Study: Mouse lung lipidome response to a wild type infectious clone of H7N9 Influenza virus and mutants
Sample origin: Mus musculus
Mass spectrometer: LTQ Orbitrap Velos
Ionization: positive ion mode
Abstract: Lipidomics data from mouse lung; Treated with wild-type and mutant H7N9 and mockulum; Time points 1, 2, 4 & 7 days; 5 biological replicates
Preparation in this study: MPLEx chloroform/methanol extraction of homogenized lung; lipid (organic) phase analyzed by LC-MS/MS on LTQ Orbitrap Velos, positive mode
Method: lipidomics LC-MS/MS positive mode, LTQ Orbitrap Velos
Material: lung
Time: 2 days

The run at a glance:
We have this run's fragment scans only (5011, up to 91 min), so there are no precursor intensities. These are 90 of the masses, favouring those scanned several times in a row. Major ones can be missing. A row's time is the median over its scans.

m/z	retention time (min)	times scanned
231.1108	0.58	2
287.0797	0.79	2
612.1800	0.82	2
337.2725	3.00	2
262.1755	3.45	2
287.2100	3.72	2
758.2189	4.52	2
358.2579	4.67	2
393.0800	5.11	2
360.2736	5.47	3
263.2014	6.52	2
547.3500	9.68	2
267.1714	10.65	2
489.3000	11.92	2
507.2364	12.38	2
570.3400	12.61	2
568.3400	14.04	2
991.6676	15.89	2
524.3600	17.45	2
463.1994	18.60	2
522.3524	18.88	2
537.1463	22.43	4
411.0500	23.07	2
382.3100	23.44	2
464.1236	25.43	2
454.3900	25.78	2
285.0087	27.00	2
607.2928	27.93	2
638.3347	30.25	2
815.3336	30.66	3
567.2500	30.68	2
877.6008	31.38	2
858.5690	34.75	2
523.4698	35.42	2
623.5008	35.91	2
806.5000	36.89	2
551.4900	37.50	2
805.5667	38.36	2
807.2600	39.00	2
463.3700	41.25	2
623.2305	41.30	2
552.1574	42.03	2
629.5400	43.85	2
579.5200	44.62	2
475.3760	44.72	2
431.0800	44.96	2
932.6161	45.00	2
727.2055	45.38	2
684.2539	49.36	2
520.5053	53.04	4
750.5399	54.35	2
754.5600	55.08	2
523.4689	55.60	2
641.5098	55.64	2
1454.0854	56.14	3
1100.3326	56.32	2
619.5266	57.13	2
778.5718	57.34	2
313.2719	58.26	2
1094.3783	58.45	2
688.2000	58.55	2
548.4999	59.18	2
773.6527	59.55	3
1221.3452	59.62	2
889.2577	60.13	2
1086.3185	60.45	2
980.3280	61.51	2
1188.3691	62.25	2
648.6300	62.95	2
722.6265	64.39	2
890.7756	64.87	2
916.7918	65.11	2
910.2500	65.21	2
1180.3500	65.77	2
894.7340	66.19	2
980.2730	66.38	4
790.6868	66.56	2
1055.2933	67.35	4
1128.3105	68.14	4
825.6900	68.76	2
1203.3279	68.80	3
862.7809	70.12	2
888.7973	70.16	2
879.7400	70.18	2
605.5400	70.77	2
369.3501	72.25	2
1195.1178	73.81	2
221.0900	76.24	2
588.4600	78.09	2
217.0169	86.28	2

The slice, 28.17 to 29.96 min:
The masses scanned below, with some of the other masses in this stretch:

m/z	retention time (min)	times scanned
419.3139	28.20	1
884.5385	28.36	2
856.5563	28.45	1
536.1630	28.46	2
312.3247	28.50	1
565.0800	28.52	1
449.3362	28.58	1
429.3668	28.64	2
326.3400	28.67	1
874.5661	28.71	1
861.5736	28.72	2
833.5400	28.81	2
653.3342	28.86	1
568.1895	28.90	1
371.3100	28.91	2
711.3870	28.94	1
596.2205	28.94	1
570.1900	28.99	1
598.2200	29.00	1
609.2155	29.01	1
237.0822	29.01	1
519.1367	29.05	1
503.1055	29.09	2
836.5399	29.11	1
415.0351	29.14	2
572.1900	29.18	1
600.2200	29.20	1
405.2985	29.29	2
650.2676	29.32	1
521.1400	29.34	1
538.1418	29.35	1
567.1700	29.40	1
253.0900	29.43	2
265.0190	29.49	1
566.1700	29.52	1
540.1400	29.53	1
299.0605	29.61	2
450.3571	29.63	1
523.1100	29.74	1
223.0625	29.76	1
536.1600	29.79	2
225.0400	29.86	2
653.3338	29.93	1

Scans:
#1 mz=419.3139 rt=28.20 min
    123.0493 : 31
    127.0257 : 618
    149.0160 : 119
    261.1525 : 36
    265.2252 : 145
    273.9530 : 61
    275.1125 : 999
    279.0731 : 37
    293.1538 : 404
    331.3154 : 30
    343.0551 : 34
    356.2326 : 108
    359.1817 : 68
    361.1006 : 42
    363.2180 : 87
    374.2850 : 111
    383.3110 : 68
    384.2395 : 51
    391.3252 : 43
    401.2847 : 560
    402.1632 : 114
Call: Best ion formula, uncertain: C26H43O4+. A better scan would help confirm this. Much of the strong signal is not assigned to this ion.

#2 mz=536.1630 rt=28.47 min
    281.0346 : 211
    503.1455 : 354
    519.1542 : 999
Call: Likely siloxane background ion. A better scan would help confirm this. Estimated probability 0.93.

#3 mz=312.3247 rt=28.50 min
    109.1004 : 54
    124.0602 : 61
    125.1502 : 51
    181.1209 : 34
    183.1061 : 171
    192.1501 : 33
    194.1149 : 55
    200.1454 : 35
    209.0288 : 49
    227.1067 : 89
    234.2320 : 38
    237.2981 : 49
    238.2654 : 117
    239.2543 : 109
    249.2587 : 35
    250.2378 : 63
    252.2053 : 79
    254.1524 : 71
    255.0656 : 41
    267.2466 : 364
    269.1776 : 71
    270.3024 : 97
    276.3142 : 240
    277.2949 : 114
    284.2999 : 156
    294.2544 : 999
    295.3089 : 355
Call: Best ion formula, uncertain: C20H42NO+. Much of the strong signal is not assigned to this ion.

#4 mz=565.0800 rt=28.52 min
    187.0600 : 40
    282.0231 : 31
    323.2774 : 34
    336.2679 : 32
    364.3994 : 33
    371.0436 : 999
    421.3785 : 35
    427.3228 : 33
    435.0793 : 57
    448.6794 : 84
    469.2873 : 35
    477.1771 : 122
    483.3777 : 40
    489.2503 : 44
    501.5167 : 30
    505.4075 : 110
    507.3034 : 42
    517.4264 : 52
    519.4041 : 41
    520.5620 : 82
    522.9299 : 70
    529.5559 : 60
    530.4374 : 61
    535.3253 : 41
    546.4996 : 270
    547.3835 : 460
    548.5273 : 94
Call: Best ion formula, uncertain: C16H27N2O16P2+. A better scan would help confirm this. Estimated probability 0.81.
Ranked candidates for C16H26N2O16P2 [M+H]+:
  28% dTDP-D-glucose, Cc1cn(C2CC(O)C(COP(=O)(O)OP(=O)(O)OC3OC(CO)C(O)C(O)C3O)O2)c(=O)[nH]c1=O
  3% TDP-rhamnose, Cc1cn(C2OC(COP(=O)(O)OP(=O)(O)OC3OC(C)C(O)C(O)C3O)C(O)C2O)c(=O)[nH]c1=O
  69% not listed
Peak formulas, by exact mass:
  187.0600 C8H11O5+

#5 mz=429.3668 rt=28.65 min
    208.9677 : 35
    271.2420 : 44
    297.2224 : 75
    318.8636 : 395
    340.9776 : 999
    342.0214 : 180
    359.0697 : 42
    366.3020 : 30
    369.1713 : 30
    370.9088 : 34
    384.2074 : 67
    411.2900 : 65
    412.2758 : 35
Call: Likely siloxane background ion. A better scan would help confirm this. Estimated probability 0.93.

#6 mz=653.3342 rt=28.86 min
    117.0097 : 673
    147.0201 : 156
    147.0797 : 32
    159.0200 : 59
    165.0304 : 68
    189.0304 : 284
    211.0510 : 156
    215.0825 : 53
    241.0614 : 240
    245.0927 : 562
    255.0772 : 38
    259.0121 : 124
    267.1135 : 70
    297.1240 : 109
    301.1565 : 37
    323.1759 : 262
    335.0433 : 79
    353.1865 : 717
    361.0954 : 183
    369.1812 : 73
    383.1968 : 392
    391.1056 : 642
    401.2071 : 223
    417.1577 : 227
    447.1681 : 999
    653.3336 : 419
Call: Best ion formula, uncertain: C34H55O8P2+. Estimated probability 0.57.
Peak formulas, by exact mass:
  147.0201 C5H8O3P+
  159.0200 C6H8O3P+
  165.0304 C5H10O4P+
  189.0304 C7H10O4P+
  211.0510 C10H12O3P+
  215.0825 C10H16O3P+
  241.0614 C11H14O4P+
  245.0927 C11H18O4P+
  259.0121 C6H13O7P2+
  267.1135 C14H20O3P+
  297.1240 C15H22O4P+
  323.1759 C18H28O3P+
  335.0433 C12H17O7P2+
  353.1865 C19H30O4P+
  361.0954 C15H23O6P2+
  369.1812 C19H30O5P+
  383.1968 C20H32O5P+
  391.1056 C16H25O7P2+
  417.1577 C19H31O6P2+
  447.1681 C20H33O7P2+
  653.3336 C34H55O8P2+ (precursor)

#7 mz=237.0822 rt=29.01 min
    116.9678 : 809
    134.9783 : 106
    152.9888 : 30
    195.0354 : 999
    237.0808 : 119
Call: Likely inorganic or metal-containing ion. Estimated probability 0.93.

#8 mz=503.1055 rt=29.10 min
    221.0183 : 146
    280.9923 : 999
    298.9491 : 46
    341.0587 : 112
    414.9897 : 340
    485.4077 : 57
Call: Likely siloxane background ion. A better scan would help confirm this. Estimated probability 0.93.

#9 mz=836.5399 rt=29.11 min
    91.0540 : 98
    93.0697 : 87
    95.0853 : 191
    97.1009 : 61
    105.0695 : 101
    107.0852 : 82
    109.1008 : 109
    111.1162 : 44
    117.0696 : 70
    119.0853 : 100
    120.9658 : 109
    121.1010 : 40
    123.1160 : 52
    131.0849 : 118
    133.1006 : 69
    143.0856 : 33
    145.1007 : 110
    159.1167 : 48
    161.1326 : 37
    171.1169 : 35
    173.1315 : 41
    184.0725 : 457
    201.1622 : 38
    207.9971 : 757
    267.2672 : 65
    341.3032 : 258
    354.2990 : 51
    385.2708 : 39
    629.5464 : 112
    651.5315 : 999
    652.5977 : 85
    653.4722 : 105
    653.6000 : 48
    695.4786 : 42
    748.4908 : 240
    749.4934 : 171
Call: A weak lead: PS 40:6, C46H78NO10P, [M+H]+. Estimated probability 0.67.
Peak formulas, by exact mass:
  91.0540 C7H7+
  93.0697 C7H9+
  95.0853 C7H11+
  97.1009 C7H13+
  105.0695 C8H9+
  107.0852 C8H11+
  109.1008 C8H13+
  111.1162 C8H15+
  117.0696 C9H9+
  119.0853 C9H11+
  121.1010 C9H13+
  123.1160 C9H15+
  131.0849 C10H11+
  133.1006 C10H13+
  145.1007 C11H13+
  159.1167 C12H15+
  173.1315 C13H17+
  184.0725 C5H15NO4P+
  267.2672 C18H35O+
  341.3032 C21H41O3+
  354.2990 C21H40NO3+
  629.5464 C41H73O4+
  652.5977 C44H78NO2+
  653.4722 C34H70O9P+
  695.4786 C43H68O5P+
  748.4908 C42H71NO8P+ loss of C4H8O2

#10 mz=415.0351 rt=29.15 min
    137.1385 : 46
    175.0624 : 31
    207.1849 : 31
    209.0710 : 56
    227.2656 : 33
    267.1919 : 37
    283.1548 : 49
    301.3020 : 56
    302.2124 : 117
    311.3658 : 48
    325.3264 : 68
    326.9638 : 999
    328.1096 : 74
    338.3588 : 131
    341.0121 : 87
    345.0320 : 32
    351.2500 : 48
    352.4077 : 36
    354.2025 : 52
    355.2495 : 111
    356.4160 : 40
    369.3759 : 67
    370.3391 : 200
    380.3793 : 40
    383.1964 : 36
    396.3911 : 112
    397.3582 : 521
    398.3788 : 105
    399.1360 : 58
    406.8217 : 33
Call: Likely inorganic or metal-containing ion. A better scan would help confirm this. Estimated probability 0.78.

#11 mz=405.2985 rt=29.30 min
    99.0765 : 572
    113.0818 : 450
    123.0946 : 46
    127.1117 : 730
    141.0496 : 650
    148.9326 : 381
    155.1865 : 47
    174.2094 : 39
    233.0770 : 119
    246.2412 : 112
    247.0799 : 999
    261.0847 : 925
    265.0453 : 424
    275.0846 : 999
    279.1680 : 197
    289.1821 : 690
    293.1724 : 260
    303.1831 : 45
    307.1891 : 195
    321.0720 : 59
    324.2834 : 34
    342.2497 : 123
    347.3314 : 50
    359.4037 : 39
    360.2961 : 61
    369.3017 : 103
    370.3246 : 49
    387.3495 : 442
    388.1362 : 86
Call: Best ion formula, uncertain: C25H41O4+. A better scan would help confirm this. Much of the strong signal is not assigned to this ion.

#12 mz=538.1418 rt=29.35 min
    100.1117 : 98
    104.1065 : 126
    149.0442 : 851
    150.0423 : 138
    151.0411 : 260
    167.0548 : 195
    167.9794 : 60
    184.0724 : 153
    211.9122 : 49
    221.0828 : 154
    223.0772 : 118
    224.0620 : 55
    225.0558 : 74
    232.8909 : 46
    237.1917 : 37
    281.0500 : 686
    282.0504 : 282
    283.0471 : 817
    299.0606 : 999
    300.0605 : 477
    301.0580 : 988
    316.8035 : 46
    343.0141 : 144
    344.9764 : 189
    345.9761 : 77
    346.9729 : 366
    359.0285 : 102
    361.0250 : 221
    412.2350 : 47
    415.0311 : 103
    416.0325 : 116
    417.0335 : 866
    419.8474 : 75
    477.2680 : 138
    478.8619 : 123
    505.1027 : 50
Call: Fragments with one fitting formula: 104.1065 C5H14NO+, 100.1117 C6H14N+.

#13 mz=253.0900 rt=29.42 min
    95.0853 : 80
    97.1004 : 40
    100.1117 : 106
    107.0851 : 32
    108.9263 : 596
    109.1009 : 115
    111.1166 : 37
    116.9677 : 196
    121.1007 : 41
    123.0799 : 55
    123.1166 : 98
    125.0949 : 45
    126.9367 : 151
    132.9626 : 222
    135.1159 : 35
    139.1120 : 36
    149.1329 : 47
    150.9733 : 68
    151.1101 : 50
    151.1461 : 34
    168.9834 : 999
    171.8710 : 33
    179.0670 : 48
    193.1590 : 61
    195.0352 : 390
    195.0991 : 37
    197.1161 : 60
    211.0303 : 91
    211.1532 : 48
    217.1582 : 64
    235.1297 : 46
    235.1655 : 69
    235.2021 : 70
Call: Fragments with one fitting formula: 123.1166 C9H15+, 109.1009 C8H13+, 95.0853 C7H11+.

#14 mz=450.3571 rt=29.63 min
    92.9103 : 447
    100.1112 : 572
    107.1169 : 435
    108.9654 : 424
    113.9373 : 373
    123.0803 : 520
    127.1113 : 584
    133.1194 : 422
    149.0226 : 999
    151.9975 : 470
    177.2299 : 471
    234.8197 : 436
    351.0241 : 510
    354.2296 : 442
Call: Best ion formula, uncertain: C27H48NO4+. A better scan would help confirm this.

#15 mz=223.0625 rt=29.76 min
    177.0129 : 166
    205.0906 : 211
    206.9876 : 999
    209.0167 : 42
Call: Likely siloxane background ion. A better scan would help confirm this. Estimated probability 0.93.

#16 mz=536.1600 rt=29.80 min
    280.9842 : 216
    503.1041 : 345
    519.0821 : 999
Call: Likely siloxane background ion. A better scan would help confirm this. Estimated probability 0.93.

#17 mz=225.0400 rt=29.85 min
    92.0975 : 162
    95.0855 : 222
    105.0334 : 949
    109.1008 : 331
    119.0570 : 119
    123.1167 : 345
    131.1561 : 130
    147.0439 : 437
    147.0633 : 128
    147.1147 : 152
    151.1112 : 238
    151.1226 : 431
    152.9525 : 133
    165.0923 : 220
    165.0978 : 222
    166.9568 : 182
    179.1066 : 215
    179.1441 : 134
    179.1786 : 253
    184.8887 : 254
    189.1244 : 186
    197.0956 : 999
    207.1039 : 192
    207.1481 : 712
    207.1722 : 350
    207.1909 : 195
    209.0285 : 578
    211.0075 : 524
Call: No annotation.

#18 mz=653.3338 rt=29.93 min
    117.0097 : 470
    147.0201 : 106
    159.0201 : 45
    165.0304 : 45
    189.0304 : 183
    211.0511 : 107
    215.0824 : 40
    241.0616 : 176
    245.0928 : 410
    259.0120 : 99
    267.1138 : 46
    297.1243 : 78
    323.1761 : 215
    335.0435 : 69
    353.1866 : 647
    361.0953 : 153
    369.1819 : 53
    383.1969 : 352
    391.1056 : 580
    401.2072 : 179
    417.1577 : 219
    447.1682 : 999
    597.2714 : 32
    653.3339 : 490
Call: Best ion formula, uncertain: C34H55O8P2+. Estimated probability 0.57.
Peak formulas, by exact mass:
  147.0201 C5H8O3P+
  159.0201 C6H8O3P+
  165.0304 C5H10O4P+
  189.0304 C7H10O4P+
  211.0511 C10H12O3P+
  215.0824 C10H16O3P+
  241.0616 C11H14O4P+
  245.0928 C11H18O4P+
  259.0120 C6H13O7P2+
  267.1138 C14H20O3P+
  297.1243 C15H22O4P+
  323.1761 C18H28O3P+
  335.0435 C12H17O7P2+
  353.1866 C19H30O4P+
  361.0953 C15H23O6P2+
  369.1819 C19H30O5P+
  383.1969 C20H32O5P+
  391.1056 C16H25O7P2+
  417.1577 C19H31O6P2+
  447.1682 C20H33O7P2+
  653.3339 C34H55O8P2+ (precursor)

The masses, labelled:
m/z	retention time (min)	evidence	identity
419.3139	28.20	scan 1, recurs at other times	tentatively C26H43O4+ (the spectrum may be mixed) (perhaps background, or a peak's tail)
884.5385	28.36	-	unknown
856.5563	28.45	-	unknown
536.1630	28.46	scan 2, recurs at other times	probably a siloxane background ion (perhaps background, or a peak's tail)
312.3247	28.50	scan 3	tentatively C20H42NO+ (the spectrum may be mixed)
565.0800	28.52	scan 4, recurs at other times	tentatively C16H27N2O16P2+ (perhaps background, or a peak's tail)
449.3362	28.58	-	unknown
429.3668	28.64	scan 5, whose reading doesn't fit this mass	unknown
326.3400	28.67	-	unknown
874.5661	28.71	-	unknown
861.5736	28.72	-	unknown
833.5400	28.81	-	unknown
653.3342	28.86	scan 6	tentatively C34H55O8P2+
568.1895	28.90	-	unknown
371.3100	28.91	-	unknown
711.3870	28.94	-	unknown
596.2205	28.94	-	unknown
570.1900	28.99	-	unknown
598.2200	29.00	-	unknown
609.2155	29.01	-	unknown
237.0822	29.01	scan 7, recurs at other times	probably an inorganic or metal-containing ion (perhaps background, or a peak's tail)
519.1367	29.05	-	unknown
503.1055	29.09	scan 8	probably a siloxane background ion
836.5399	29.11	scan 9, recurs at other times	tentatively PS 40:6, C46H78NO10P [M+H]+ (perhaps background, or a peak's tail)
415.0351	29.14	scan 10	probably an inorganic or metal-containing ion
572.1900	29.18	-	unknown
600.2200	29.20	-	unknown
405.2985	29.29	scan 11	tentatively C25H41O4+ (the spectrum may be mixed)
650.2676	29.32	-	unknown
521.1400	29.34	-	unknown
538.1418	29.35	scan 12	unknown
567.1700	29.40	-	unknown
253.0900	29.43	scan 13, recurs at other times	unknown (perhaps background, or a peak's tail)
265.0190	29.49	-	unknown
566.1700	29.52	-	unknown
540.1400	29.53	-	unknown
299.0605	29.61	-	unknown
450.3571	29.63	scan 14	tentatively C27H48NO4+
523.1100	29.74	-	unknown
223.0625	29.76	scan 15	probably a siloxane background ion
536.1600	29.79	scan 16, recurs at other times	probably a siloxane background ion (perhaps background, or a peak's tail)
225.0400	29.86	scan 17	unknown
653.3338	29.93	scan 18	tentatively C34H55O8P2+